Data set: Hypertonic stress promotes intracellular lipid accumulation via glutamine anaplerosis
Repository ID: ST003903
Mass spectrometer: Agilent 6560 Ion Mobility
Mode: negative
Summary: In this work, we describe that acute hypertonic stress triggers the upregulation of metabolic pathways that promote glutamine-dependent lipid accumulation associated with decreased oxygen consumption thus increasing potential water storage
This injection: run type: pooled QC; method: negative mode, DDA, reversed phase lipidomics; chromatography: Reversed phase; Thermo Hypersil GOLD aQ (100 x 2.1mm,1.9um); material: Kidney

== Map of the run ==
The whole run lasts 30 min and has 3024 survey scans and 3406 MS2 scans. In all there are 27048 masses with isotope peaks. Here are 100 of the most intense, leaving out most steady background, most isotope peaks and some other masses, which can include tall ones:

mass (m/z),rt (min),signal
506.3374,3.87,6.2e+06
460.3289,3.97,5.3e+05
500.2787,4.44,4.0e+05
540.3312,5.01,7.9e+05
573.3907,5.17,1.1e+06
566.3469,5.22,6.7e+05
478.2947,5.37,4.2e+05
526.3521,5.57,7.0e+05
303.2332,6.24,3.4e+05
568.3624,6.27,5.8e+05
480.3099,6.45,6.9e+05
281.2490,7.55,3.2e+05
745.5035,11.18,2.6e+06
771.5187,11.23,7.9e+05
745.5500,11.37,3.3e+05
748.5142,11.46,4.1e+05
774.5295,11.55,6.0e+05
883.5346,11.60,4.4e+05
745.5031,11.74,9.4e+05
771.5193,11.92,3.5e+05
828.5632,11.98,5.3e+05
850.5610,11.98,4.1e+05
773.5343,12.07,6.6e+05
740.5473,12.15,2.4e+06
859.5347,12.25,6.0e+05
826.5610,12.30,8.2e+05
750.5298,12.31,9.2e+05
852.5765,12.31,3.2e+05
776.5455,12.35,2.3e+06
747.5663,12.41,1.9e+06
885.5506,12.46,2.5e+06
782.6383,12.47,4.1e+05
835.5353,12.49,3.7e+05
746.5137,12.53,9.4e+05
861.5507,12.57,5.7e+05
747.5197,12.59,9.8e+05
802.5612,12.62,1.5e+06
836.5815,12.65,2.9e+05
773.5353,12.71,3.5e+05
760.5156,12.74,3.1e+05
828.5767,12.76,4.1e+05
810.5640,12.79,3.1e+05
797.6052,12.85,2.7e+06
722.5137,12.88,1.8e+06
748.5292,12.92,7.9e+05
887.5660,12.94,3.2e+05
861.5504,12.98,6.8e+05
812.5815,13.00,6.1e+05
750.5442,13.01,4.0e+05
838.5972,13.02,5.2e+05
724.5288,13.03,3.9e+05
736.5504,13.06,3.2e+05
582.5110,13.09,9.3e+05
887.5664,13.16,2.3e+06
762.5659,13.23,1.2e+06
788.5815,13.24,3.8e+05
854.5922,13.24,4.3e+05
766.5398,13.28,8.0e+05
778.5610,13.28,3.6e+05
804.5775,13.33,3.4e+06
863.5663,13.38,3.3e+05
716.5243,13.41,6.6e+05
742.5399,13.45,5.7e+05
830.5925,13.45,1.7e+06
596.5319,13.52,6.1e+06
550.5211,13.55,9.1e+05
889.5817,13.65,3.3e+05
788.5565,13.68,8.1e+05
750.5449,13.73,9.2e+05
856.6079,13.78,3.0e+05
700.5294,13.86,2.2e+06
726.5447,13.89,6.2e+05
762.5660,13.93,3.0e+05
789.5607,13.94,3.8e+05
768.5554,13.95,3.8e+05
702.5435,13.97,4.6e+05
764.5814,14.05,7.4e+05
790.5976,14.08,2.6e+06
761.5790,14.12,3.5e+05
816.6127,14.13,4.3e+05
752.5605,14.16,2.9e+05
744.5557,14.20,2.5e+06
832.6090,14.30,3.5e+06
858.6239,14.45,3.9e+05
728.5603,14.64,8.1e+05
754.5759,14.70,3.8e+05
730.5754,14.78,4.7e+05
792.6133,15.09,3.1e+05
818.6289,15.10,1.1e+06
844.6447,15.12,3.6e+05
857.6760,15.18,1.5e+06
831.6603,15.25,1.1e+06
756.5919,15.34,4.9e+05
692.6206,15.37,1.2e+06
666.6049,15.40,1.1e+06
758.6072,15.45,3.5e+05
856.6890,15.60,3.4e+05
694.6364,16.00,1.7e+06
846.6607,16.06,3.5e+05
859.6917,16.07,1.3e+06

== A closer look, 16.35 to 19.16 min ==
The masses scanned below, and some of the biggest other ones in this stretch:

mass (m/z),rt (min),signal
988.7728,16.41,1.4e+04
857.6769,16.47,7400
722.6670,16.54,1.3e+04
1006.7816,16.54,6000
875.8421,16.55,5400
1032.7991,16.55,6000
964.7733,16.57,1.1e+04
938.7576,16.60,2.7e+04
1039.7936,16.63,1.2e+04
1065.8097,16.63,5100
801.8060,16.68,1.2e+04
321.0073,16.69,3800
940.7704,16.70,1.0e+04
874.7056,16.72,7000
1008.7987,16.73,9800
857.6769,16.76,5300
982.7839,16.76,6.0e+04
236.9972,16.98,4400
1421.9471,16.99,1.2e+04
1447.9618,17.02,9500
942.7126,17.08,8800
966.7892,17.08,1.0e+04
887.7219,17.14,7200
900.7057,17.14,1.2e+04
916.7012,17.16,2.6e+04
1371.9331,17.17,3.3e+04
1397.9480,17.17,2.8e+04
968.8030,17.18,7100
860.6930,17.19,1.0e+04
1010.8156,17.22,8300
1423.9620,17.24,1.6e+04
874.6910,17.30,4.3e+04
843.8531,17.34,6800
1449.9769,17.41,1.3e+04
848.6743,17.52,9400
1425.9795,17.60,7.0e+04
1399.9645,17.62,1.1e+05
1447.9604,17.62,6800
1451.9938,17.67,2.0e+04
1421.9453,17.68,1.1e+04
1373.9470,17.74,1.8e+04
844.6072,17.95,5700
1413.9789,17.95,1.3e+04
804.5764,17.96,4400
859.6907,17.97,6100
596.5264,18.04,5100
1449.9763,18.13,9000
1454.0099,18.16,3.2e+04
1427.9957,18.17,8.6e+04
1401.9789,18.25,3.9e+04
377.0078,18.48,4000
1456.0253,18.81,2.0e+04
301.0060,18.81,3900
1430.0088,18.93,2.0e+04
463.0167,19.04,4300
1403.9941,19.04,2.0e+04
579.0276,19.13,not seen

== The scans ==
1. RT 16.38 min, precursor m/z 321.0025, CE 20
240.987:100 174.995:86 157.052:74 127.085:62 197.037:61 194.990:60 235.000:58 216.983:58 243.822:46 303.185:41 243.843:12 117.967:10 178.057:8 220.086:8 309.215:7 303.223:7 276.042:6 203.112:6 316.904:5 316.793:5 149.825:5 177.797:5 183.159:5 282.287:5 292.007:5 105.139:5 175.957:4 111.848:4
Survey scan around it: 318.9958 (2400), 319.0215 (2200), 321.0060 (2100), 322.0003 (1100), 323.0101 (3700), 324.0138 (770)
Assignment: Losses from the precursor: C3H2O3 to 235.000. No confident formula. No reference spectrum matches.

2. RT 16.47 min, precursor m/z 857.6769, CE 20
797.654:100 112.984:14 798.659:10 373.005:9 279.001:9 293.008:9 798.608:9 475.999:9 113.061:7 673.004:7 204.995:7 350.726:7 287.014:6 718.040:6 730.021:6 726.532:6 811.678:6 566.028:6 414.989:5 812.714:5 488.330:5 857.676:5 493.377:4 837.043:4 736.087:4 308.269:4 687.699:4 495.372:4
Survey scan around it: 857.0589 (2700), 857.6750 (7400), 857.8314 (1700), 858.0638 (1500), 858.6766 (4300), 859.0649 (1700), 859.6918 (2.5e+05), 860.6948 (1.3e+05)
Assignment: Ion formula C48H94N2O8P-; adduct and structure open.
Annotated peaks:
- 113.061 C6H9O2-
- 493.377 C25H54N2O5P-
- 797.654 C46H90N2O6P- (C2H4O2 lost)
- 857.676 C48H94N2O8P- precursor

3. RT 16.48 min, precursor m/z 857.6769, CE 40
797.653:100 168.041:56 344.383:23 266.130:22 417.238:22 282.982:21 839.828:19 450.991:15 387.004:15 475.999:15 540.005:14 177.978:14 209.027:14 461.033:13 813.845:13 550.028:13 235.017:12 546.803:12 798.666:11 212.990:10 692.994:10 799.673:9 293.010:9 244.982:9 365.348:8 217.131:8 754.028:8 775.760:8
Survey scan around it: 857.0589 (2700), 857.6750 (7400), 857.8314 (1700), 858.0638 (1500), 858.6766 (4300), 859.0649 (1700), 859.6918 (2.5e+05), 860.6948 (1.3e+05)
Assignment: Tentatively the lipid SM 41:2;O2 (C46H91N2O6P, [M+CH3COO]-).

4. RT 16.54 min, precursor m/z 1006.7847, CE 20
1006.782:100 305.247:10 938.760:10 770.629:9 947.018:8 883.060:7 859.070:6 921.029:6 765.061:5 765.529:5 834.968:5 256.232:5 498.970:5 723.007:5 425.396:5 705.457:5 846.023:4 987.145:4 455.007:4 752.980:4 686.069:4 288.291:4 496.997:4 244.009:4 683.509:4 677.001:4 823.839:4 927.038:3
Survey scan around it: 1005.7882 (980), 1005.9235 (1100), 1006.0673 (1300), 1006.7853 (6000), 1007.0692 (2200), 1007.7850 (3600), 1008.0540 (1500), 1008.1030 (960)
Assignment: Ion formula probably C59H109NO9P-.

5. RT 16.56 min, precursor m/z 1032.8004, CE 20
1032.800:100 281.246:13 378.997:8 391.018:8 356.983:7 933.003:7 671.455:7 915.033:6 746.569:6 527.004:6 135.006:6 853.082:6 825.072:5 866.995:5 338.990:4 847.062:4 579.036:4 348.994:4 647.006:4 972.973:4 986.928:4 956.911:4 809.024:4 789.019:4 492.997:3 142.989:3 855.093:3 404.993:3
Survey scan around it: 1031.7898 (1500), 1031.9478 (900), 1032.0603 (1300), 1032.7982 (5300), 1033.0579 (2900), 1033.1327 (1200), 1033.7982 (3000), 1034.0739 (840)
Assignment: Ion formula probably C61H111NO9P-. The spectrum may be mixed.

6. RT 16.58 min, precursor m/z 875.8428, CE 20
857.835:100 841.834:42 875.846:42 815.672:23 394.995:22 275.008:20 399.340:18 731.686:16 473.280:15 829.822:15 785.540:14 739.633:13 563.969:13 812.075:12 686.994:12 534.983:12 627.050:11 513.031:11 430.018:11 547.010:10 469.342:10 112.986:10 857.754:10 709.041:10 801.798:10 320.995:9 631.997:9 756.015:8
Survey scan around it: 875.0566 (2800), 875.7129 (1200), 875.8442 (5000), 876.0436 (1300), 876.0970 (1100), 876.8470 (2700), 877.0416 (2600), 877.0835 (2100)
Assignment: Ion formula probably C57H111O5-. Some main peaks are unassigned, so the spectrum may be mixed. The spectrum may be mixed.

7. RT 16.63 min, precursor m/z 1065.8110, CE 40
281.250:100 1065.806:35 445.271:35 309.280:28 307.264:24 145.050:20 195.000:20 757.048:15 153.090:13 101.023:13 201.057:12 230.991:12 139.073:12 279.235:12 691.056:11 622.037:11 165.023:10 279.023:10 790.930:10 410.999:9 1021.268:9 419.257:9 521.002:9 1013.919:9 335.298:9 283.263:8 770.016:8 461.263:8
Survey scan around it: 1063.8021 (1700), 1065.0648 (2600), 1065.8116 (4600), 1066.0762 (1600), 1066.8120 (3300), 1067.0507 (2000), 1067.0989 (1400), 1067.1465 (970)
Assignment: Ion formula probably C62H114O11P-.

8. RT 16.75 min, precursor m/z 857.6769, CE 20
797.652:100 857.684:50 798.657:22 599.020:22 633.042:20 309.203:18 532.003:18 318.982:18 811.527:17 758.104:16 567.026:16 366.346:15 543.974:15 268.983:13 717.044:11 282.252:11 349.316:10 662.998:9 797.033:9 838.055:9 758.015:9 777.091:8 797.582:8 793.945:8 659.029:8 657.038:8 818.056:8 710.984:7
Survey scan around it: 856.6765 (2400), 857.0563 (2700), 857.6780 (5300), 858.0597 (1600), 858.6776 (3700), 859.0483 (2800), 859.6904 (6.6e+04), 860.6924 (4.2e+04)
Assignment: Tentatively the lipid SM 41:2;O2 (C46H91N2O6P, [M+CH3COO]-). The spectrum may be mixed.

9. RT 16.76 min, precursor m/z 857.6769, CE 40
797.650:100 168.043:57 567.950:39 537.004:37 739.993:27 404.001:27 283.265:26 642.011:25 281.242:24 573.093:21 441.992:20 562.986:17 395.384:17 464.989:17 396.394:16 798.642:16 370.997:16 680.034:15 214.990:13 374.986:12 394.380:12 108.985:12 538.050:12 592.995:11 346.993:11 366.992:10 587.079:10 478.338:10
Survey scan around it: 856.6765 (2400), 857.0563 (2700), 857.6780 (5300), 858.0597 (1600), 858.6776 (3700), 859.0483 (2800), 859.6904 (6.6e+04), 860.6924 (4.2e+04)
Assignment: Ion formula probably C48H94N2O8P-. This scan alone may not settle the call. The spectrum may be mixed.

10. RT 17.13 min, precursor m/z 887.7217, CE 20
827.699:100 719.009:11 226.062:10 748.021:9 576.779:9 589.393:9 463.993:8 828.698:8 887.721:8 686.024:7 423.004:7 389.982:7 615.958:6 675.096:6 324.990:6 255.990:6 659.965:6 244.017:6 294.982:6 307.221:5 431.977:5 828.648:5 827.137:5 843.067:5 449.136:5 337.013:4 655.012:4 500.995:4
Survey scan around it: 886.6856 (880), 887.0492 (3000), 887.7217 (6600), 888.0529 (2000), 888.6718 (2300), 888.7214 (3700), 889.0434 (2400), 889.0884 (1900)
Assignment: Tentatively the lipid SM 44:1;O2 (C49H99N2O6P, [M+HCOO]-). This scan alone may not settle the call. The spectrum may be mixed.
Annotated peaks:
- 226.062 C10H13NO3P-
- 827.699 C48H96N2O6P- (C2H4O2 lost)
- 828.648 C47H91NO8P- (C3H9N lost)
- 887.721 C50H100N2O8P- precursor

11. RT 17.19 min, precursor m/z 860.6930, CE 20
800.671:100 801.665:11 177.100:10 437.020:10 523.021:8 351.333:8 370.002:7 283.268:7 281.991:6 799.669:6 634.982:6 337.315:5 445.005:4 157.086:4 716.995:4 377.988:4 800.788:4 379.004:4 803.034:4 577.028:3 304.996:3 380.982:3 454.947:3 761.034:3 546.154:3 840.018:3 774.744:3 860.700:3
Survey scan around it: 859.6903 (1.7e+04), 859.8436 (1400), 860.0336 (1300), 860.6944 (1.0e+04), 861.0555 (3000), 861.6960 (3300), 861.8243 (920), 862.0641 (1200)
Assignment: Ion formula probably C48H96N2O8P-. The selected precursor is its M+1 isotope peak.

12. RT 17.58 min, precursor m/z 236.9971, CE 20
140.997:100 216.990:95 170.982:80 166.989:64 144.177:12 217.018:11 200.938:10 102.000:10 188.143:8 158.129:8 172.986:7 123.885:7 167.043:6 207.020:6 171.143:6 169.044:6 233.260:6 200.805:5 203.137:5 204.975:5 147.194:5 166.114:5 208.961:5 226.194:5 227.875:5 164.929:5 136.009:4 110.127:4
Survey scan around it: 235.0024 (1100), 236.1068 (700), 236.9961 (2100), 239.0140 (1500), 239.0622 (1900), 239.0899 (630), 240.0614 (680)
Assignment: Losses from the precursor: HF to 216.990. No confident formula. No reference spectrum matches.

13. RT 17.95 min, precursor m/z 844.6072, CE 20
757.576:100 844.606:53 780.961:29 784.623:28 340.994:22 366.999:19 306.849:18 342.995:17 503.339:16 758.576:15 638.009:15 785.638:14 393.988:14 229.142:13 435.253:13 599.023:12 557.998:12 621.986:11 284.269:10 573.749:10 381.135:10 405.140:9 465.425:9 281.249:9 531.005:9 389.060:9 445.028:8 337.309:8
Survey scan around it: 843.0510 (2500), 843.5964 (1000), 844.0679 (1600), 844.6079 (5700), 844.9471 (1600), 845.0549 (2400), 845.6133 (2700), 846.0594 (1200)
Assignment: Ion formula C46H87NO10P-; adduct and structure open. The spectrum may be mixed.

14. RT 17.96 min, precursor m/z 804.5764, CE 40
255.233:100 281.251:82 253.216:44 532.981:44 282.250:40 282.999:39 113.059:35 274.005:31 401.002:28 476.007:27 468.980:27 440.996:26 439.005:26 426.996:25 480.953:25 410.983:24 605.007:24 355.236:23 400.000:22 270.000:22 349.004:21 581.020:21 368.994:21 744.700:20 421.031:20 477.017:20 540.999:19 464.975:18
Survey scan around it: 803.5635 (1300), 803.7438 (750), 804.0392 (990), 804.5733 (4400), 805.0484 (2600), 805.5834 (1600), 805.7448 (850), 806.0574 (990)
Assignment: Likely formula C42H82NO8P ([M+HCOO]-, ion C43H83NO10P-). The spectrum may be mixed.

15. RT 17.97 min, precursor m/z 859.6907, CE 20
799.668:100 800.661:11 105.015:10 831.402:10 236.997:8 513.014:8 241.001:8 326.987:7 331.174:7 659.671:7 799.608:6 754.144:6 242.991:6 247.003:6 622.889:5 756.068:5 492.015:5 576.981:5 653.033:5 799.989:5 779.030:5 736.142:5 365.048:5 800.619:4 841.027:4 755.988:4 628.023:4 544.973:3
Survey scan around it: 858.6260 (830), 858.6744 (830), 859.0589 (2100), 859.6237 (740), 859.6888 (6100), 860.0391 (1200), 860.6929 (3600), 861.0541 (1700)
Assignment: Tentatively the lipid SM 42:1;O2 (C47H95N2O6P, [M+HCOO]-). The spectrum may be mixed.
Annotated peaks:
- 659.671 C45H87O2-
- 799.668 C46H92N2O6P- (C2H4O2 lost)

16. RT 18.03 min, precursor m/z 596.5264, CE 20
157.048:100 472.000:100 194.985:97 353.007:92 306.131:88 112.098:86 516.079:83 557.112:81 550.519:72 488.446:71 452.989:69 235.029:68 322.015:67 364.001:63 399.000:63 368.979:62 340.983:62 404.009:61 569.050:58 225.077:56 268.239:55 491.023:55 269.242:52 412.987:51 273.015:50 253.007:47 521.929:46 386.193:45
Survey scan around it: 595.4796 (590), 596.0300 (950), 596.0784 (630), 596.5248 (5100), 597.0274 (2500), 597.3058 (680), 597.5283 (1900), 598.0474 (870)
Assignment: Ion formula probably C36H70NO5-. Some main peaks are unassigned, so the spectrum may be mixed. The spectrum may be mixed.

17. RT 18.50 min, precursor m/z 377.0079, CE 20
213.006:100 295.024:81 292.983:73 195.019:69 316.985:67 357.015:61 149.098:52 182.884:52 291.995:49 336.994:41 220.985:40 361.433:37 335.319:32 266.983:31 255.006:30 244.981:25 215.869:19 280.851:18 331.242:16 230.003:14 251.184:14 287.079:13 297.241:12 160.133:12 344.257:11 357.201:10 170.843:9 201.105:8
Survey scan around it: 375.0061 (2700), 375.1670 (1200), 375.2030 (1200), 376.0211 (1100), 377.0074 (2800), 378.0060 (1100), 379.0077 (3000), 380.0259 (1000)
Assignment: Losses from the precursor: C2H4O2 to 316.985. No confident formula. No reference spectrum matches.

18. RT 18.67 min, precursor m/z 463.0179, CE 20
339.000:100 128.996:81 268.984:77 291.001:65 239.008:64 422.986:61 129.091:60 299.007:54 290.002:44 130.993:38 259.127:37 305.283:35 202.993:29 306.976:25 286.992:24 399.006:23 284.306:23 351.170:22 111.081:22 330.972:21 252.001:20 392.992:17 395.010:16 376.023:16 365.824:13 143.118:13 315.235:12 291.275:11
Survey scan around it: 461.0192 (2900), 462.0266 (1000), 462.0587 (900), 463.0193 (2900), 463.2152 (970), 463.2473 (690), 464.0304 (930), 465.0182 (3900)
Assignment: No confident formula. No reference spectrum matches.

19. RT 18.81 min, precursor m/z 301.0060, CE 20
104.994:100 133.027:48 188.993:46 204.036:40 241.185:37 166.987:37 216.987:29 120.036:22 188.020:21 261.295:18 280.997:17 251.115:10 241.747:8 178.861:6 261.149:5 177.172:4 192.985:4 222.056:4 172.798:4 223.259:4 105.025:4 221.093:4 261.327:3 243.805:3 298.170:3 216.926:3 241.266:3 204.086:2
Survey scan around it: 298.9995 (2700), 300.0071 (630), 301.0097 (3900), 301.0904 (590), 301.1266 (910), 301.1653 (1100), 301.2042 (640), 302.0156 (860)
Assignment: Ion formula probably C11H7ClF5O2-.

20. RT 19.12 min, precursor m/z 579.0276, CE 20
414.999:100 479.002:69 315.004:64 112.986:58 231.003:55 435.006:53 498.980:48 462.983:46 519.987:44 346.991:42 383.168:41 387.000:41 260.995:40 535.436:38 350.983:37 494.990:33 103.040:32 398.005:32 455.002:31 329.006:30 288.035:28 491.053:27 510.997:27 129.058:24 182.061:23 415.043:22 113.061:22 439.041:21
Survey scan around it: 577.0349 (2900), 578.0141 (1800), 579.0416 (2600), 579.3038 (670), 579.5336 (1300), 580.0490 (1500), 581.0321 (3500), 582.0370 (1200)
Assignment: Ion formula probably C15H21N2O18P2-.
Annotated peaks:
- 103.040 C4H7O3-
- 113.061 C6H9O2-
- 182.061 C12H8NO-
- 329.006 C12H10O9P-
- 346.991 C10H8N2O10P-
- 455.002 C13H15NO13P2-•
- 498.980 C13H13N2O15P2-
- 519.987 C13H16NO17P2- (C2H5NO lost)
Structure candidates for C15H22N2O18P2 [M-H]-, most likely first:
- Uridine 5'-diphosphoglucuronic acid, O=C(O)C1OC(OP(=O)(O)OP(=O)(O)OCC2OC(n3ccc(=O)[nH]c3=O)C(O)C2O)C(O)C(O)C1O: 0.24
- none of these: 0.76

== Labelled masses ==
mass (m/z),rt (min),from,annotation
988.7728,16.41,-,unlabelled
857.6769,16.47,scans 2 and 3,"tentatively SM 41:2;O2, C46H91N2O6P [M+CH3COO]-"
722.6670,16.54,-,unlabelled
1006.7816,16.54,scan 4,tentatively C59H109NO9P-
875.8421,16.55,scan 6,tentatively C57H111O5- (the spectrum may be mixed)
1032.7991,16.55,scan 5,tentatively C61H111NO9P- (the spectrum may be mixed)
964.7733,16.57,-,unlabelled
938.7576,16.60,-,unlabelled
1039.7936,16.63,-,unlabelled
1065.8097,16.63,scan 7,tentatively C62H114O11P-
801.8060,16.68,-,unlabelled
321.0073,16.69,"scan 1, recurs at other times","unlabelled (perhaps background, or a peak's tail)"
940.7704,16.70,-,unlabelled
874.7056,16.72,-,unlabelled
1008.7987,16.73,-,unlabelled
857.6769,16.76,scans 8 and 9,"tentatively SM 41:2;O2, C46H91N2O6P [M+CH3COO]- (the spectrum may be mixed)"
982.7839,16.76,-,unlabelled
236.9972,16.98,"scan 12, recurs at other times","unlabelled (perhaps background, or a peak's tail)"
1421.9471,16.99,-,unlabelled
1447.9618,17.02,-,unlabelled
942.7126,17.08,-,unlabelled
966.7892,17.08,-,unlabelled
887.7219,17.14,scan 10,"tentatively SM 44:1;O2, C49H99N2O6P [M+HCOO]- (the spectrum may be mixed)"
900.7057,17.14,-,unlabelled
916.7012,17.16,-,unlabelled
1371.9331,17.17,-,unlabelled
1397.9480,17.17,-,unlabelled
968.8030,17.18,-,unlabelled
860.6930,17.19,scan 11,perhaps an isotope peak of C48H96N2O8P-
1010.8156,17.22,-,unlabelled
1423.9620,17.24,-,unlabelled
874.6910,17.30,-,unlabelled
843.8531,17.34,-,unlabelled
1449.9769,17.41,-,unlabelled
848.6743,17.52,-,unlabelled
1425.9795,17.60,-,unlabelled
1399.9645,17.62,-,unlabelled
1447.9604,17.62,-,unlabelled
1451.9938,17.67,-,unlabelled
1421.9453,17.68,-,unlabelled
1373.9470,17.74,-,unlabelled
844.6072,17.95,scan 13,probably C46H87NO10P- (the spectrum may be mixed)
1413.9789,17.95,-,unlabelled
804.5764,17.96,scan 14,probably C42H82NO8P [M+HCOO]- (the spectrum may be mixed)
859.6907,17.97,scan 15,"tentatively SM 42:1;O2, C47H95N2O6P [M+HCOO]- (the spectrum may be mixed)"
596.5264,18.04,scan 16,tentatively C36H70NO5- (the spectrum may be mixed)
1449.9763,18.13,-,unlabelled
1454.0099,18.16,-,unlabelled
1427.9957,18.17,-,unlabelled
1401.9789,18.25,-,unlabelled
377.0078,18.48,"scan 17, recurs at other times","unlabelled (perhaps background, or a peak's tail)"
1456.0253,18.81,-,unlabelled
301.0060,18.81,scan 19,tentatively C11H7ClF5O2-
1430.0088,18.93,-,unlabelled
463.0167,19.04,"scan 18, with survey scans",probably an isotope peak of 461.0178
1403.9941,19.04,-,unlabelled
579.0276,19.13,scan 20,"tentatively C15H21N2O18P2- (not in the survey scan, so doubtful)"